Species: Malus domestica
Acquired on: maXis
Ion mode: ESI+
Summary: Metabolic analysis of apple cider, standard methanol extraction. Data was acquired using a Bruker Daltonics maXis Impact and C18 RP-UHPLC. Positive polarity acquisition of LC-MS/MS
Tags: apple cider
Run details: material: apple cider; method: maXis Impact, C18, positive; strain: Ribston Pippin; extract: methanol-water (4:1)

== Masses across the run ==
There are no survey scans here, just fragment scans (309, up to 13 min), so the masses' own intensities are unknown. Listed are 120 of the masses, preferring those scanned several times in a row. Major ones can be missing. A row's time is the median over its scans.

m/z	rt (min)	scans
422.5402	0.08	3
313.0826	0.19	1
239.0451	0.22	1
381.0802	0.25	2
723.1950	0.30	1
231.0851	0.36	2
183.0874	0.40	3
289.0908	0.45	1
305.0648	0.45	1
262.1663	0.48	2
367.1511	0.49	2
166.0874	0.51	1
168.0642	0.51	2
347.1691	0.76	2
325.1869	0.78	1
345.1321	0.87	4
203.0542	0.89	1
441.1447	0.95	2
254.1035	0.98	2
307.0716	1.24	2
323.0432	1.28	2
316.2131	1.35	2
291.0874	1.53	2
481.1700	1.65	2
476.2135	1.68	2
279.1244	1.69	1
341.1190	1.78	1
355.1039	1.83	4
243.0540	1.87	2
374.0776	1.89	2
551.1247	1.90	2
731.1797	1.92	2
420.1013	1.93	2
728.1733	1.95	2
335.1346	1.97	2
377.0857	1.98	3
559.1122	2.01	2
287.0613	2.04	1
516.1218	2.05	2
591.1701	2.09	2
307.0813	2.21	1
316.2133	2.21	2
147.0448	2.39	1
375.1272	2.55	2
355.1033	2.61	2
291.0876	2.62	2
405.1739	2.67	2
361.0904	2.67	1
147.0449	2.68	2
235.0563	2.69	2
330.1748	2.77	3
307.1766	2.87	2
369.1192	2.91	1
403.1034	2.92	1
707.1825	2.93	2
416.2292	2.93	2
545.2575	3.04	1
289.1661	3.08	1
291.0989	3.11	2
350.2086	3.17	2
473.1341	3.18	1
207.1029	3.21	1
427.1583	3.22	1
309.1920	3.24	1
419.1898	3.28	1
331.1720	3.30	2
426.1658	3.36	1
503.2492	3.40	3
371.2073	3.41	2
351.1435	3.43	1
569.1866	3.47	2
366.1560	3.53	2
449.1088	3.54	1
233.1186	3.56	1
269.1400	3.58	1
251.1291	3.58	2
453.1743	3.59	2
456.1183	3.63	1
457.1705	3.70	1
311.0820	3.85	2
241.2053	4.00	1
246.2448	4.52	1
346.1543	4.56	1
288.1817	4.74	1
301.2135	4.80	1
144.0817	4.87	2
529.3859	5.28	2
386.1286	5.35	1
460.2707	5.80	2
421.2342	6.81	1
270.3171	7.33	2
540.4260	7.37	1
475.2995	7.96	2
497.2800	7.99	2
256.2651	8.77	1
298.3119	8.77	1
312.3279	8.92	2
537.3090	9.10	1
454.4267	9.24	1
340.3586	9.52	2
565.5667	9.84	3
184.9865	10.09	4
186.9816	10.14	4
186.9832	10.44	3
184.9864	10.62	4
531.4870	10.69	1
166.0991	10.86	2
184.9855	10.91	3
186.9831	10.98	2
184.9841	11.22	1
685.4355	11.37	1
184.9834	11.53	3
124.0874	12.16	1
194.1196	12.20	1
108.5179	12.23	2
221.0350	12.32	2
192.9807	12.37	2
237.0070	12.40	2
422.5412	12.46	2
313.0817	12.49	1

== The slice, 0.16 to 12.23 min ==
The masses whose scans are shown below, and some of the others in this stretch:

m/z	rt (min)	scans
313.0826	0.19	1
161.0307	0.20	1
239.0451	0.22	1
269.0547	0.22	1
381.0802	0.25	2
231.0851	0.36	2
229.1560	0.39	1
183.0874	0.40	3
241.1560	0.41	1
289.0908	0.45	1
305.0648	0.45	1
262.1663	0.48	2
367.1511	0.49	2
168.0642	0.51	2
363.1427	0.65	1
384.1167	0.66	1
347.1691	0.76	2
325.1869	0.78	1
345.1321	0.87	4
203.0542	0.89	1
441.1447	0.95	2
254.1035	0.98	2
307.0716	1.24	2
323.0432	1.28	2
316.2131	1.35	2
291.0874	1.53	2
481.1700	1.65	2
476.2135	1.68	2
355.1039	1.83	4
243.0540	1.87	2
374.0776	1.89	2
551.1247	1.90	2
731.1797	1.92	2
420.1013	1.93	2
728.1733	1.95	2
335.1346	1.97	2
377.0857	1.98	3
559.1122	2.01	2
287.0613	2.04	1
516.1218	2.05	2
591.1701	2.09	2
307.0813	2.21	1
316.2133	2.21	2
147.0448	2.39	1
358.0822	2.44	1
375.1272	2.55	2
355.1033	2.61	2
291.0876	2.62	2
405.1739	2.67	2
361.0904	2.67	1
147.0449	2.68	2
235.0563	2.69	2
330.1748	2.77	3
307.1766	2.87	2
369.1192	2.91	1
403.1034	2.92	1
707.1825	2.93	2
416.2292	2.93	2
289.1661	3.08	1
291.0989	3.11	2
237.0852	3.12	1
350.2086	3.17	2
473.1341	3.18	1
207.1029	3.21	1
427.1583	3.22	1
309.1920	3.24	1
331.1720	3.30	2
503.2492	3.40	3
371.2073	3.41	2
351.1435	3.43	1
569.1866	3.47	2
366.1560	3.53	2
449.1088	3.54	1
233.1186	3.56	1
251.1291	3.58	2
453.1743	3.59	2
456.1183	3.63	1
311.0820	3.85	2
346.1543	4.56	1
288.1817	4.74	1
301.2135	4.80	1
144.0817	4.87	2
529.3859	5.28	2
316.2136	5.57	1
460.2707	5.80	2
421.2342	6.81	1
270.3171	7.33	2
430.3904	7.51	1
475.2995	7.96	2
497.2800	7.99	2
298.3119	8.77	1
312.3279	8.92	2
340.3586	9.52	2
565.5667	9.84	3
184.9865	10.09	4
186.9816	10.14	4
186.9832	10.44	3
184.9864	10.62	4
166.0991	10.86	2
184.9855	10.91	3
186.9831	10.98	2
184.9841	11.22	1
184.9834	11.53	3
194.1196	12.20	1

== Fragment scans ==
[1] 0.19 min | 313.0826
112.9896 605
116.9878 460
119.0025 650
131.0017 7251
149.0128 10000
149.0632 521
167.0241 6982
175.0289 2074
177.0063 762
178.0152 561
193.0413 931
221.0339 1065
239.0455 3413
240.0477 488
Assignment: Reads as metal adduct ion. Confidence 0.83.

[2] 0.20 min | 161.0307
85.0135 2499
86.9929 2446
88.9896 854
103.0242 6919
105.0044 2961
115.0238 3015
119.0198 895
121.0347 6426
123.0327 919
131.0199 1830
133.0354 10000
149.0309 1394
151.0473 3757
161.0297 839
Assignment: Probably not a sample metabolite as such: magnesium adduct ion, MgC4H9O5+. Confidence 0.82.

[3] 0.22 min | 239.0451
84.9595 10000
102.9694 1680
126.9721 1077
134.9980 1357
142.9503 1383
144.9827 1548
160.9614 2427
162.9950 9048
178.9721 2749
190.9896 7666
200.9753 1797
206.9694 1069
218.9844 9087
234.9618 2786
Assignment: Reads as inorganic or metal-containing ion. Confidence 0.80.

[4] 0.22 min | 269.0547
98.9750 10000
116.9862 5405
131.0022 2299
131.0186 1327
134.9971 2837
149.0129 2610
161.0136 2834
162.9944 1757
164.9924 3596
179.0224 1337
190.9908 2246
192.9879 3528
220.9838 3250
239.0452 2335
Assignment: Probably not a sample metabolite as such: calcium adduct ion, CaC6H14N4O4Na+. Confidence 0.57.

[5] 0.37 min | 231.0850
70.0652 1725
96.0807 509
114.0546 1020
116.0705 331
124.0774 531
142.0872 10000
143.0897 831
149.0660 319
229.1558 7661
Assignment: By mass alone: 96.0807 C6H10N+, 70.0652 C4H8N+. Commonly read as 70.0652 (proline immonium), though other structures fit. No confident formula. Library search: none.

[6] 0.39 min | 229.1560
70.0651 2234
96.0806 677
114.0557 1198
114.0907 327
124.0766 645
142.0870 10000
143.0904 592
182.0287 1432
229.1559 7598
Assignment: [M]+ of C11H21N2O3; best candidate, uncertain: Tmap, CC(C(=O)N1CCCC1C(=O)[O-])[N+](C)(C)C. Confidence 0.66.
Chance of each structure for C11H20N2O3 [M]+:
- Tmap, CC(C(=O)N1CCCC1C(=O)[O-])[N+](C)(C)C 66%
- none of these 34%
Peak assignments:
- 70.0651: C4H8N+
- 96.0806: C6H10N+
- 114.0557: C5H8NO2+
- 124.0766: C7H10NO+
- 142.0870: C7H12NO2+
- 229.1559: C11H21N2O3+ (precursor)

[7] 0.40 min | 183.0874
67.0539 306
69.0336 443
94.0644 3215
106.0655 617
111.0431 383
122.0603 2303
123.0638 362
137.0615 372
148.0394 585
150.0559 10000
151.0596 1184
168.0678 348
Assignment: Ion formula probably C6H15O6+. This scan alone may not settle the call. Much of the strong signal is not assigned to this ion.

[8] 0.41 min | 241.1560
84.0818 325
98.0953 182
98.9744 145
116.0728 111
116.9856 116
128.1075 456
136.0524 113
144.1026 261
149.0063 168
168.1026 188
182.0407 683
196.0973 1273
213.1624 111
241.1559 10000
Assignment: The ion is C12H21N2O3+. This scan alone may not settle the call. Confidence 0.94.
Peak assignments:
- 84.0818: C5H10N+
- 128.1075: C7H14NO+
- 144.1026: C7H14NO2+
- 168.1026: C9H14NO2+
- 196.0973: C10H14NO3+
- 241.1559: C12H21N2O3+ (precursor)

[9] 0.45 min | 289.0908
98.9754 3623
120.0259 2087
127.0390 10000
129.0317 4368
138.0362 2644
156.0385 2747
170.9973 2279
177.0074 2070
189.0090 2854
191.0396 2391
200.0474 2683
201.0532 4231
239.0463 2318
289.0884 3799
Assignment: Ion formula probably C12H17O8+. This scan alone may not settle the call. Much of the strong signal is not assigned to this ion.

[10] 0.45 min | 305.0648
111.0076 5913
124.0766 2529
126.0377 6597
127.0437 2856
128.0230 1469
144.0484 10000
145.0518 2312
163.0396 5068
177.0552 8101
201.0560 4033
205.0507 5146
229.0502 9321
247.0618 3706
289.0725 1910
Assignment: By mass alone: 124.0766 C7H10NO+, 111.0076 C5H3O3+. No confident formula. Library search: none.

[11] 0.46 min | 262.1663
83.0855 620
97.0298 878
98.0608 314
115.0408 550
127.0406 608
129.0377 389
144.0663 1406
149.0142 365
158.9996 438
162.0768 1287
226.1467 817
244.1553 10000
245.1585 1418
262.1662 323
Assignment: Neutral losses: H2O to 244.1553. Formula candidates: C12H24NO5+, score 0.92. The first would be C12H23NO5 as [M+H]+. Under C12H24NO5+: peaks explained: 244.1553 C12H22NO4+, 162.0768 C6H12NO4+, 144.0663 C6H10NO3+, 97.0298 C5H5O2+, 83.0855 C6H11+. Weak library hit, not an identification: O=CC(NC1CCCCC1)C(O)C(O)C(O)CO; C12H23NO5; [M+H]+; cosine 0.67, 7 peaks.

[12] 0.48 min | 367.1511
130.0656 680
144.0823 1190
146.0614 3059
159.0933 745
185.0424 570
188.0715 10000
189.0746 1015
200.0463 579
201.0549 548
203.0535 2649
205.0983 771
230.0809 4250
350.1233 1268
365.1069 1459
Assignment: Tentatively 1-beta-D-Glucopyranosyl-L-tryptophan, NC(Cc1cn(C2OC(CO)C(O)C(O)C2O)c2ccccc12)C(=O)O or a related isomer (C17H22N2O7, [M+H]+). Confidence 0.67.
Chance of each structure for C17H22N2O7 [M+H]+:
- 1-beta-D-Glucopyranosyl-L-tryptophan, NC(Cc1cn(C2OC(CO)C(O)C(O)C2O)c2ccccc12)C(=O)O 18%
- Tryptophan 2-C-mannoside, NC(Cc1c(C2OC(CO)C(O)C(O)C2O)[nH]c2ccccc12)C(=O)O 7%
- none of these 75%
Peak assignments:
- 130.0656: C9H8N+
- 144.0823: C10H10N+
- 146.0614: C9H8NO+
- 159.0933: C10H11N2+
- 185.0424: C3H9N2O7+
- 188.0715: C11H10NO2+
- 201.0549: C12H9O3+
- 205.0983: C11H13N2O2+
- 230.0809: C13H12NO3+
- 350.1233: C17H20NO7+

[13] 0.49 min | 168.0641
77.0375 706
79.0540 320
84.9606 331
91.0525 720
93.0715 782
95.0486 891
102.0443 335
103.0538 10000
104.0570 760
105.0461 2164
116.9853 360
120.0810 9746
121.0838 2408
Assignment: The ion is C6H11NNaO3+. Another ion of the same compound would help confirm this. Much of the strong signal is not assigned to this ion.

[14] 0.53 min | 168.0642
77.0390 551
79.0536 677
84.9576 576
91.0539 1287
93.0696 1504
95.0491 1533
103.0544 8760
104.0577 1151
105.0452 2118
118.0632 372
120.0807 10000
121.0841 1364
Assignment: The ion is C6H11NNaO3+. Another ion of the same compound would help confirm this. Much of the strong signal is not assigned to this ion.

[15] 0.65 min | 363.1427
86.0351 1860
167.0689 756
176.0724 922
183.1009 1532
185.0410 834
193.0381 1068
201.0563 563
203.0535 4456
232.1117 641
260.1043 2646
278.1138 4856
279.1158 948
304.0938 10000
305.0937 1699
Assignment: No confident formula. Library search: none.

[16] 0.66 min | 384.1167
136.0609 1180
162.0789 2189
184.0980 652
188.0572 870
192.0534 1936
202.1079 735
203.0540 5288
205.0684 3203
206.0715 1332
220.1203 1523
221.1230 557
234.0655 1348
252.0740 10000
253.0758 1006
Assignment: [M+H]+ of C14H17N5O8, probably S-N6-succinyladenosine, O=C(O)CC(Nc1ncnc2c1ncn2C1OC(CO)C(O)C1O)C(=O)O. Confidence 0.72.
Chance of each structure for C14H17N5O8 [M+H]+:
- S-N6-succinyladenosine, O=C(O)CC(Nc1ncnc2c1ncn2C1OC(CO)C(O)C1O)C(=O)O 72%
- none of these 28%
Peak assignments:
- 136.0609: C4H10NO4+
- 162.0789: C7H8N5+
- 184.0980: C9H14NO3+
- 203.0540: C6H9N3O5+•
- 234.0655: C11H10N2O4+•
- 252.0740: C9H10N5O4+ (*n1cnc2c(NC(CC(=O)O)C(=O)O)ncnc21)

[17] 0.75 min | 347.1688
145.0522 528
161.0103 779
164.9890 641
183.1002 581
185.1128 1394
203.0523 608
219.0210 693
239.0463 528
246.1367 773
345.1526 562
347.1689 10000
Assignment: Ion formula probably C14H28NaO8+. This scan alone may not settle the call.

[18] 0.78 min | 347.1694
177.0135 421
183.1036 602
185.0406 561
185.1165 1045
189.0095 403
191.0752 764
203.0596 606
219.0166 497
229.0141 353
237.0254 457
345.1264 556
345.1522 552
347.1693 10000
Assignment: The ion is C14H28NaO8+. This scan alone may not settle the call.

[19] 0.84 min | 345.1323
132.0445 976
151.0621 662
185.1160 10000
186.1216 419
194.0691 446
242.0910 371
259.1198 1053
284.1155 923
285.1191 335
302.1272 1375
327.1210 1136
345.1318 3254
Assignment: Neutral losses: H2O to 327.1210, HNCO to 302.1272. No confident formula. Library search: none.

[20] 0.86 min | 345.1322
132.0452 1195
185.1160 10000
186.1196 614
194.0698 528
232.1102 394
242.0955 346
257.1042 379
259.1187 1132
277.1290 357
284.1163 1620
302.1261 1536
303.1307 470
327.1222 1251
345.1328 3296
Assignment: Neutral losses: H2O to 327.1222, HNCO to 302.1261. No confident formula. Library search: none.

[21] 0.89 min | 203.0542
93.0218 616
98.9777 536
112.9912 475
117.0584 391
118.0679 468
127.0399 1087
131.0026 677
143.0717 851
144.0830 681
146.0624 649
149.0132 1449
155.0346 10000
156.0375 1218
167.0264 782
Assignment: Ion formula probably C6H12NaO6+. May be an in-source fragment. Much of the strong signal is not assigned to this ion.

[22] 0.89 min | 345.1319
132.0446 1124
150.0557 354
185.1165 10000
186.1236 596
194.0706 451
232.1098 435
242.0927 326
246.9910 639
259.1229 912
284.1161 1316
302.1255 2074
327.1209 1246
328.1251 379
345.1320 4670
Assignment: Neutral losses: H2O to 327.1209, HNCO to 302.1255. No confident formula. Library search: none.

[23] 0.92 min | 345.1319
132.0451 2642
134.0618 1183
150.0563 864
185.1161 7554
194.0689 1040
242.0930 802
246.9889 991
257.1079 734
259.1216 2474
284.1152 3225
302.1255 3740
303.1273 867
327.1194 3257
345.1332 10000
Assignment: Neutral losses: H2O to 327.1194, HNCO to 302.1255. No confident formula. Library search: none.

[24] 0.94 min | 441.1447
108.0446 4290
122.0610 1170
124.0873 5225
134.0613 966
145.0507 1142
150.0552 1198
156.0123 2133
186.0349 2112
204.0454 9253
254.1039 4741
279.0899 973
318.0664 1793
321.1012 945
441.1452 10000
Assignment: [M+H]+ of C18H24N4O7S, probably Cc1cc(C)nc(NS(=O)(=O)c2ccc(NC3OC(CO)C(O)C(O)C3O)cc2)n1. Confidence 0.76. Class: Benzene and substituted derivatives.
Chance of each structure for C18H24N4O7S [M+H]+:
- Cc1cc(C)nc(NS(=O)(=O)c2ccc(NC3OC(CO)C(O)C(O)C3O)cc2)n1 76%
- none of these 24%
Peak assignments:
- 108.0446: C6H6NO+
- 122.0610: C7H8NO+
- 124.0873: C6H10N3+ (*Nc1nc(C)cc(C)n1)
- 134.0613: C8H8NO+
- 150.0552: C8H8NO2+
- 156.0123: C6H6NO2S+
- 254.1039: C12H16NO5+ (*c1ccc(NC2OC(CO)C(O)C(O)C2O)cc1)
- 318.0664: C12H16NO7S+ (*S(=O)(=O)c1ccc(NC2OC(CO)C(O)C(O)C2O)cc1)
- 441.1452: C18H25N4O7S+ (precursor)

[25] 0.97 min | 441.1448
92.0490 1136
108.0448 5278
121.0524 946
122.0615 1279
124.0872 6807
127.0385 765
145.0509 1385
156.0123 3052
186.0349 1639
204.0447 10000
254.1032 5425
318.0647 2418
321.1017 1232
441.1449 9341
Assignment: [M+H]+ of C18H24N4O7S, probably Cc1cc(C)nc(NS(=O)(=O)c2ccc(NC3OC(CO)C(O)C(O)C3O)cc2)n1. Confidence 0.76. Class: Benzene and substituted derivatives.
Chance of each structure for C18H24N4O7S [M+H]+:
- Cc1cc(C)nc(NS(=O)(=O)c2ccc(NC3OC(CO)C(O)C(O)C3O)cc2)n1 76%
- none of these 24%
Peak assignments:
- 92.0490: C6H6N+
- 108.0448: C6H6NO+
- 122.0615: C7H8NO+
- 124.0872: C6H10N3+ (*Nc1nc(C)cc(C)n1)
- 127.0385: C6H7O3+
- 156.0123: C6H6NO2S+
- 254.1032: C12H16NO5+ (*c1ccc(NC2OC(CO)C(O)C(O)C2O)cc1)
- 318.0647: C12H16NO7S+ (*S(=O)(=O)c1ccc(NC2OC(CO)C(O)C(O)C2O)cc1)
- 441.1449: C18H25N4O7S+ (precursor)

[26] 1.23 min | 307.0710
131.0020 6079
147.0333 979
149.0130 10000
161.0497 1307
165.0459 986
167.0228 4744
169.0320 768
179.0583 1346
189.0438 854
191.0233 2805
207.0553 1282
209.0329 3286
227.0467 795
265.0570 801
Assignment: Probably not a sample metabolite as such: calcium adduct ion, CaC10H19O8+. Confidence 0.90.

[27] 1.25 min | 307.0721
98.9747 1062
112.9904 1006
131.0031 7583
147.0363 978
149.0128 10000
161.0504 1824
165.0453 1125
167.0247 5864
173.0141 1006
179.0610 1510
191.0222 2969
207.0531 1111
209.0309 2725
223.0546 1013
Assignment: Probably not a sample metabolite as such: calcium adduct ion, CaC10H19O8+. Confidence 0.90.

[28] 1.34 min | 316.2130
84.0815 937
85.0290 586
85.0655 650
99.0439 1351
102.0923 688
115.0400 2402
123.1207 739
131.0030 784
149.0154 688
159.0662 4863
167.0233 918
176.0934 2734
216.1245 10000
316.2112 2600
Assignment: [M+H]+ of C16H29NO5; best candidate, uncertain: COC(=O)CCC(=O)OCCN1C(C)(C)CC(O)CC1(C)C. Confidence 0.64.
Chance of each structure for C16H29NO5 [M+H]+:
- COC(=O)CCC(=O)OCCN1C(C)(C)CC(O)CC1(C)C 64%
- C=C(CC(=O)OC)OOCCN1C(C)(C)CC(O)CC1(C)C 6%
- COC(=O)CCC(=O)OCCN1C(C)(C)CCC(O)C1(C)C 3%
- none of these 27%
Peak assignments:
- 84.0815: C5H10N+
- 85.0290: C4H5O2+
- 85.0655: C5H9O+
- 99.0439: C5H7O2+
- 102.0923: C5H12NO+
- 115.0400: C5H7O3+
- 159.0662: C7H11O4+
- 176.0934: C7H14NO4+
- 216.1245: C10H18NO4+
- 316.2112: C16H30NO5+ (precursor)

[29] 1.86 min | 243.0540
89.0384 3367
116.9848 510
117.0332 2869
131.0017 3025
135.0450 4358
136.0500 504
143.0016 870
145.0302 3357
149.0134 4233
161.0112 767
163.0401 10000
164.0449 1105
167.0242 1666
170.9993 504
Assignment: Probably not a sample metabolite as such: calcium adduct ion, CaC7H13N3O4+. Confidence 0.68.

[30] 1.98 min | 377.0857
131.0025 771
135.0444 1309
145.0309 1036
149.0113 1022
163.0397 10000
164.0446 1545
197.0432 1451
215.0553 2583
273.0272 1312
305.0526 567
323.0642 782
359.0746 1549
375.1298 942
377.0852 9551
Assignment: [M+Na]+ of C16H18O9; best candidate, uncertain: Chlorogenic Acid, O=C(C=Cc1ccc(O)c(O)c1)OC1CC(O)(C(=O)O)CC(O)C1O. Confidence 0.54.
Chance of each structure for C16H18O9 [M+Na]+:
- Chlorogenic Acid, O=C(C=Cc1ccc(O)c(O)c1)OC1CC(O)(C(=O)O)CC(O)C1O 54%
- Cryptochlorogenic acid, O=C(C=Cc1ccc(O)c(O)c1)OC1C(O)CC(O)(C(=O)O)CC1O 13%
- 1-Caffeoylquinic acid, O=C(C=Cc1ccc(O)c(O)c1)OC1(C(=O)O)CC(O)C(O)C(O)C1 5%
- none of these 28%
Peak assignments:
- 135.0444: C8H7O2+
- 163.0397: C9H7O3+
- 197.0432: C7H10NaO5+
- 215.0553: C9H11O6+
- 359.0746: C16H16NaO8+
- 377.0852: C16H18NaO9+ (precursor)

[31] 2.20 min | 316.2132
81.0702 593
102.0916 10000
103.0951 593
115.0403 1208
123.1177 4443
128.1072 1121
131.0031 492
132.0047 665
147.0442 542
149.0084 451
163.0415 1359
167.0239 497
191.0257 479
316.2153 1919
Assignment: Likely formula C16H29NO5 ([M+H]+, ion C16H30NO5+). Confidence 0.84.
Chance of each structure for C16H29NO5 [M+H]+:
- COC(=O)CCC(=O)OCCN1C(C)(C)CC(O)CC1(C)C 21%
- COC(=O)CCC(=O)OC1CC(C)(C)N(CCO)C(C)(C)C1 (in silico) 6%
- none of these 73%
Peak assignments:
- 81.0702: C6H9+
- 102.0916: C5H12NO+
- 115.0403: C5H7O3+
- 123.1177: C9H15+
- 128.1072: C7H14NO+
- 147.0442: C9H7O2+
- 316.2153: C16H30NO5+ (precursor)

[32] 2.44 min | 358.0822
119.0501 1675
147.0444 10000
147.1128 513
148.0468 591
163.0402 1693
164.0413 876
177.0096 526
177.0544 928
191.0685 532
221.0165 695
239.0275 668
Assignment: By mass alone: 147.1128 C6H15N2O2+. Formula candidates: C12H16N5O6S+, score 0.11. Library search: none.

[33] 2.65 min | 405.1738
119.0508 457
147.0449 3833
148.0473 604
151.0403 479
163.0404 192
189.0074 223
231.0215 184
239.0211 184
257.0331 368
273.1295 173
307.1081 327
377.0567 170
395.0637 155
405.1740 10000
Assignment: Ion formula probably C16H30NaO10+. Confidence 0.58.
Peak assignments:
- 147.0449: C9H7O2+
- 151.0403: C8H7O3+
- 163.0404: C9H7O3+
- 405.1740: C16H30NaO10+ (precursor)

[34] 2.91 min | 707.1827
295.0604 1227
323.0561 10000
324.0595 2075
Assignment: Ion formula probably C32H35O18+. Confidence 0.80.
Peak assignments:
- 295.0604: C17H11O5+
- 323.0561: C18H11O6+

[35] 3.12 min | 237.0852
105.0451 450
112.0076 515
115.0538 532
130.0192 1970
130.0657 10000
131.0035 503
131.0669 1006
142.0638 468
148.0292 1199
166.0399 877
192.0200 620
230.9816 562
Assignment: Formula candidates: C9H12F3N2O2+, score 0.12. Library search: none.

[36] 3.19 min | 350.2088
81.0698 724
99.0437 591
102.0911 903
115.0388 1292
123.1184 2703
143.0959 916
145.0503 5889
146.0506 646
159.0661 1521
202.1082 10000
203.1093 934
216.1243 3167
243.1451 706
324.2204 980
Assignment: Likely formula C18H27N3O4 ([M+H]+, ion C18H28N3O4+). This scan alone may not settle the call. Confidence 0.77.
Peak assignments:
- 81.0698: C6H9+
- 99.0437: C5H7O2+
- 102.0911: C5H12NO+
- 115.0388: C5H7O3+
- 123.1184: C9H15+
- 145.0503: C6H9O4+
- 159.0661: C7H11O4+
- 202.1082: C9H16NO4+
- 216.1243: C10H18NO4+

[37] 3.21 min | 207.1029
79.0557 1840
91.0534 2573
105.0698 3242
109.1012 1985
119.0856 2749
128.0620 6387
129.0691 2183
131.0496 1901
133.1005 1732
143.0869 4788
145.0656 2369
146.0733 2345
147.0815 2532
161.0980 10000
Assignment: Likely formula C12H14O3 ([M+H]+, ion C12H15O3+). Confidence 0.91.
Peak assignments:
- 79.0557: C6H7+
- 91.0534: C7H7+
- 105.0698: C8H9+
- 109.1012: C8H13+
- 119.0856: C9H11+
- 128.0620: C10H8+•
- 131.0496: C9H7O+
- 143.0869: C11H11+
- 145.0656: C10H9O+
- 146.0733: C10H10O+•
- 147.0815: C10H11O+

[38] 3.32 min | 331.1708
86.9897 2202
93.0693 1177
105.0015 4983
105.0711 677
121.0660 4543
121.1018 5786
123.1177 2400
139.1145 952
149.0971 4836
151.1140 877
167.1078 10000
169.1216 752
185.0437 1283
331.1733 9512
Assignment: By mass alone: 149.0971 C10H13O+, 123.1177 C9H15+, 121.1018 C9H13+, 121.0660 C8H9O+, 105.0711 C8H9+. No confident formula. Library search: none.

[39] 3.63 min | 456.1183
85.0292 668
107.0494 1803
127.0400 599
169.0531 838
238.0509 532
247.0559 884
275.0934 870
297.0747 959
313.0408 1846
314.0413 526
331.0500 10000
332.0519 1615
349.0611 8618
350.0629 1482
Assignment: By mass alone: 127.0400 C6H7O3+, 85.0292 C4H5O2+. No confident formula. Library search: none.

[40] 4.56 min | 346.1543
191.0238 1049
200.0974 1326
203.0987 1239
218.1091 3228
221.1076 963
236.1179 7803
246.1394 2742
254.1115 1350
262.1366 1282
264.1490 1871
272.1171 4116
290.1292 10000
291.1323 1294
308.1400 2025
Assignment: Probably not a sample metabolite as such: calcium adduct ion, CaC15H27N2O3Na+. Confidence 0.53.

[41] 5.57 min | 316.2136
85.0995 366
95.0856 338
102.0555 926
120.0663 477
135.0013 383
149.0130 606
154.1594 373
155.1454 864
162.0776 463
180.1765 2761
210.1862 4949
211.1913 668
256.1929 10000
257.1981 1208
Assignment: Tentatively Glu-C11:0, CCCCCCCCCCC(=O)NC(CCC(=O)O)C(=O)O or a related isomer (C16H29NO5, [M+H]+). Confidence 0.53. Class: Carboxylic acids and derivatives.
Peak assignments:
- 102.0555: C4H8NO2+
- 120.0663: C4H10NO3+
- 162.0776: C6H12NO4+
- 180.1765: C12H22N+
- 210.1862: C13H24NO+
- 256.1929: C14H26NO3+

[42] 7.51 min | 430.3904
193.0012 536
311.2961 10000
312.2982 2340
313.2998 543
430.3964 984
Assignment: Tentatively bis(2-hydroxyethyl)-methyl-(2-octadecanoyloxyethyl)azanium, CCCCCCCCCCCCCCCCCC(=O)OCC[N+](C)(CCO)CCO or a related isomer (C25H52NO4, [M]+). Confidence 0.62.
Peak assignments:
- 311.2961: C20H39O2+

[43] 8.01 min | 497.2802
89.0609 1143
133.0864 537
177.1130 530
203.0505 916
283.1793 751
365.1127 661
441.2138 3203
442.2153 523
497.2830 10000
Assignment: Ion formula probably C32H37N2O3+. This scan alone may not settle the call.

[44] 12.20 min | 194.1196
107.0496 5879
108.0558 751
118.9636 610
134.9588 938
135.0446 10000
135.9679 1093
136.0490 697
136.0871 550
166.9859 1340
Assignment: Ion formula probably C11H16NO2+. This scan alone may not settle the call. Confidence 0.73.
Peak assignments:
- 107.0496: C7H7O+
- 135.0446: C8H7O2+

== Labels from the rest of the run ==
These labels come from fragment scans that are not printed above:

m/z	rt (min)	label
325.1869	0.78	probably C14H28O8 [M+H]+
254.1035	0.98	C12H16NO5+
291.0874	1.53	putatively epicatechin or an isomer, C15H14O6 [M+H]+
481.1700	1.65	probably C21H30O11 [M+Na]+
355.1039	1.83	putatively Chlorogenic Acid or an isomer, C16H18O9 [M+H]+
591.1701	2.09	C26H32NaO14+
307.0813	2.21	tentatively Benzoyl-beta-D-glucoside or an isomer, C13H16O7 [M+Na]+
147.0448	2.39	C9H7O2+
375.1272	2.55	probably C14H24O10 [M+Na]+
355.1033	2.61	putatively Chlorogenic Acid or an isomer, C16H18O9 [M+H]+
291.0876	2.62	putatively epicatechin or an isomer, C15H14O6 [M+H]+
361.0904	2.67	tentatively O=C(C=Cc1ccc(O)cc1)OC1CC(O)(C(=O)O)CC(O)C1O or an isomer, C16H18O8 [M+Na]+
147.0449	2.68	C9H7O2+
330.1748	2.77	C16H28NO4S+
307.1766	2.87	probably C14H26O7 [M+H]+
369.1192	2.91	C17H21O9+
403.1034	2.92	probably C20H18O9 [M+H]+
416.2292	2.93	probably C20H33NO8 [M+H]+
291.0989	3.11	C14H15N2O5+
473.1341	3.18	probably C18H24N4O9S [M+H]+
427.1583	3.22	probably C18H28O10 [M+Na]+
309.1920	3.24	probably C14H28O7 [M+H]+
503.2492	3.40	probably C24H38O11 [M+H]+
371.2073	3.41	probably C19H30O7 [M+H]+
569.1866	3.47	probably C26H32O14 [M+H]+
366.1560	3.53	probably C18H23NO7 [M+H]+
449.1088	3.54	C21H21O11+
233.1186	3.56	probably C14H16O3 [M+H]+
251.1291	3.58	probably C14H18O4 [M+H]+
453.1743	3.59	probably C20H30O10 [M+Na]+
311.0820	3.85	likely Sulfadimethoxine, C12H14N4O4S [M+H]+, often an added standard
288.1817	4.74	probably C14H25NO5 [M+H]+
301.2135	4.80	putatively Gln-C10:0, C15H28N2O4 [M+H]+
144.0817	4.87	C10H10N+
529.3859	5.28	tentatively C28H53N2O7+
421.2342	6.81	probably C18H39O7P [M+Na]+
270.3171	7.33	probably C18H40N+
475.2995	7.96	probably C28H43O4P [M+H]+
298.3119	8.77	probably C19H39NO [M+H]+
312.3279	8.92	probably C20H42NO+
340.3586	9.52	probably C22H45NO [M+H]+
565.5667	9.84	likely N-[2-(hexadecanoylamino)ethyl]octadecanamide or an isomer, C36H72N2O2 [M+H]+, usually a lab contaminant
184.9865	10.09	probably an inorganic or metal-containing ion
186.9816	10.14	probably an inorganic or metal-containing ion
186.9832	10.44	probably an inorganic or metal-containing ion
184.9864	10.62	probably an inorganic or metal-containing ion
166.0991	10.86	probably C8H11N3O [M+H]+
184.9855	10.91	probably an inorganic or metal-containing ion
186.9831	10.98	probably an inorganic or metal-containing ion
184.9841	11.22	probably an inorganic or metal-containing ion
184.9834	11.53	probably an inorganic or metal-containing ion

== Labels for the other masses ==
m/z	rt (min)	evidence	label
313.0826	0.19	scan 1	probably a metal adduct ion
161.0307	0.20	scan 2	probably a magnesium adduct ion
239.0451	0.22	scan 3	probably an inorganic or metal-containing ion
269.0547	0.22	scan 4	probably a calcium adduct ion
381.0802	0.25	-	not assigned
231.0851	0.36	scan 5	not assigned
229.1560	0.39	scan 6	tentatively Tmap, C11H21N2O3 [M]+
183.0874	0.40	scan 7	tentatively C6H15O6+ (the spectrum may be mixed)
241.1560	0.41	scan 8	probably C12H21N2O3+
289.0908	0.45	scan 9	tentatively C12H17O8+ (the spectrum may be mixed)
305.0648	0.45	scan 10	not assigned
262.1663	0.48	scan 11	not assigned
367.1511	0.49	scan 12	tentatively 1-beta-D-Glucopyranosyl-L-tryptophan or an isomer, C17H22N2O7 [M+H]+
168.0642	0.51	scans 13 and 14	probably C6H11NNaO3+ (the spectrum may be mixed)
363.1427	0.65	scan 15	not assigned
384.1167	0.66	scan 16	likely S-N6-succinyladenosine, C14H17N5O8 [M+H]+
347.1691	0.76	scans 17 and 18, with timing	probably [M+Na]+ of the molecule that gives 325.1869 (C14H28O8)
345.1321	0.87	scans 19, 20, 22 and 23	not assigned
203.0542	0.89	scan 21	tentatively C6H12NaO6+ (the spectrum may be mixed)
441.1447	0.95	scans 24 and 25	likely Cc1cc(C)nc(NS(=O)(=O)c2ccc(NC3OC(CO)C(O)C(O)C3O)cc2)n1, C18H24N4O7S [M+H]+
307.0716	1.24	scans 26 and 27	probably a calcium adduct ion
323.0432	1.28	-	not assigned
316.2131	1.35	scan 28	tentatively COC(=O)CCC(=O)OCCN1C(C)(C)CC(O)CC1(C)C, C16H29NO5 [M+H]+, usually a lab contaminant
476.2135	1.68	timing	probably [M+NH4]+ of the molecule that gives 481.1700 (C21H30O11)
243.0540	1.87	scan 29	probably a calcium adduct ion
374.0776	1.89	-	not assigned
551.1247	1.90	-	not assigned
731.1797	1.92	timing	probably [2M+Na]+ of the molecule that gives 377.0857 (tentatively Chlorogenic Acid)
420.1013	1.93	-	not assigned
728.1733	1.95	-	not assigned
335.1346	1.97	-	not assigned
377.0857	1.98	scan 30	tentatively Chlorogenic Acid, C16H18O9 [M+Na]+
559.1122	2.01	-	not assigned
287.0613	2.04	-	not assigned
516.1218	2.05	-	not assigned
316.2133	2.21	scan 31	probably C16H29NO5 [M+H]+
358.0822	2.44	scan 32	not assigned
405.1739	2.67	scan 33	tentatively C16H30NaO10+
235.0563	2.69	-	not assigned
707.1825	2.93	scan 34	tentatively C32H35O18+
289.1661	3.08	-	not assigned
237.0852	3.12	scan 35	not assigned
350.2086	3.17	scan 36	probably C18H27N3O4 [M+H]+
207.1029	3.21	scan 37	probably C12H14O3 [M+H]+
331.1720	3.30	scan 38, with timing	probably [M+Na]+ of the molecule that gives 309.1920 (C14H28O7)
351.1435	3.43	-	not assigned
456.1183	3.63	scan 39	not assigned
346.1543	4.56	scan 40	probably a calcium adduct ion
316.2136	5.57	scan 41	tentatively Glu-C11:0 or an isomer, C16H29NO5 [M+H]+
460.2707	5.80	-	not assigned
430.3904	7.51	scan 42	tentatively bis(2-hydroxyethyl)-methyl-(2-octadecanoyloxyethyl)azanium or an isomer, C25H52NO4 [M]+, usually a lab contaminant
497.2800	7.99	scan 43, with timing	tentatively C32H37N2O3+, though it may just be [M+Na]+ of the molecule that gives 475.2995 (C28H43O4P)
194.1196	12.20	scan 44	tentatively C11H16NO2+

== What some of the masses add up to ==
- At 0.78 min, 2 masses probably come from one molecule, C14H28O8: 325.1869 [M+H]+ and 347.1691 [M+Na]+.
- At 1.65 min, 2 masses probably come from one molecule, C21H30O11: 481.1700 [M+Na]+ and 476.2135 [M+NH4]+.
- At 1.98 min, 2 masses probably come from one molecule, tentatively Chlorogenic Acid (C16H18O9): 377.0857 [M+Na]+ and 731.1797 [2M+Na]+.
- At 3.24 min, 2 masses probably come from one molecule, C14H28O7: 309.1920 [M+H]+ and 331.1720 [M+Na]+.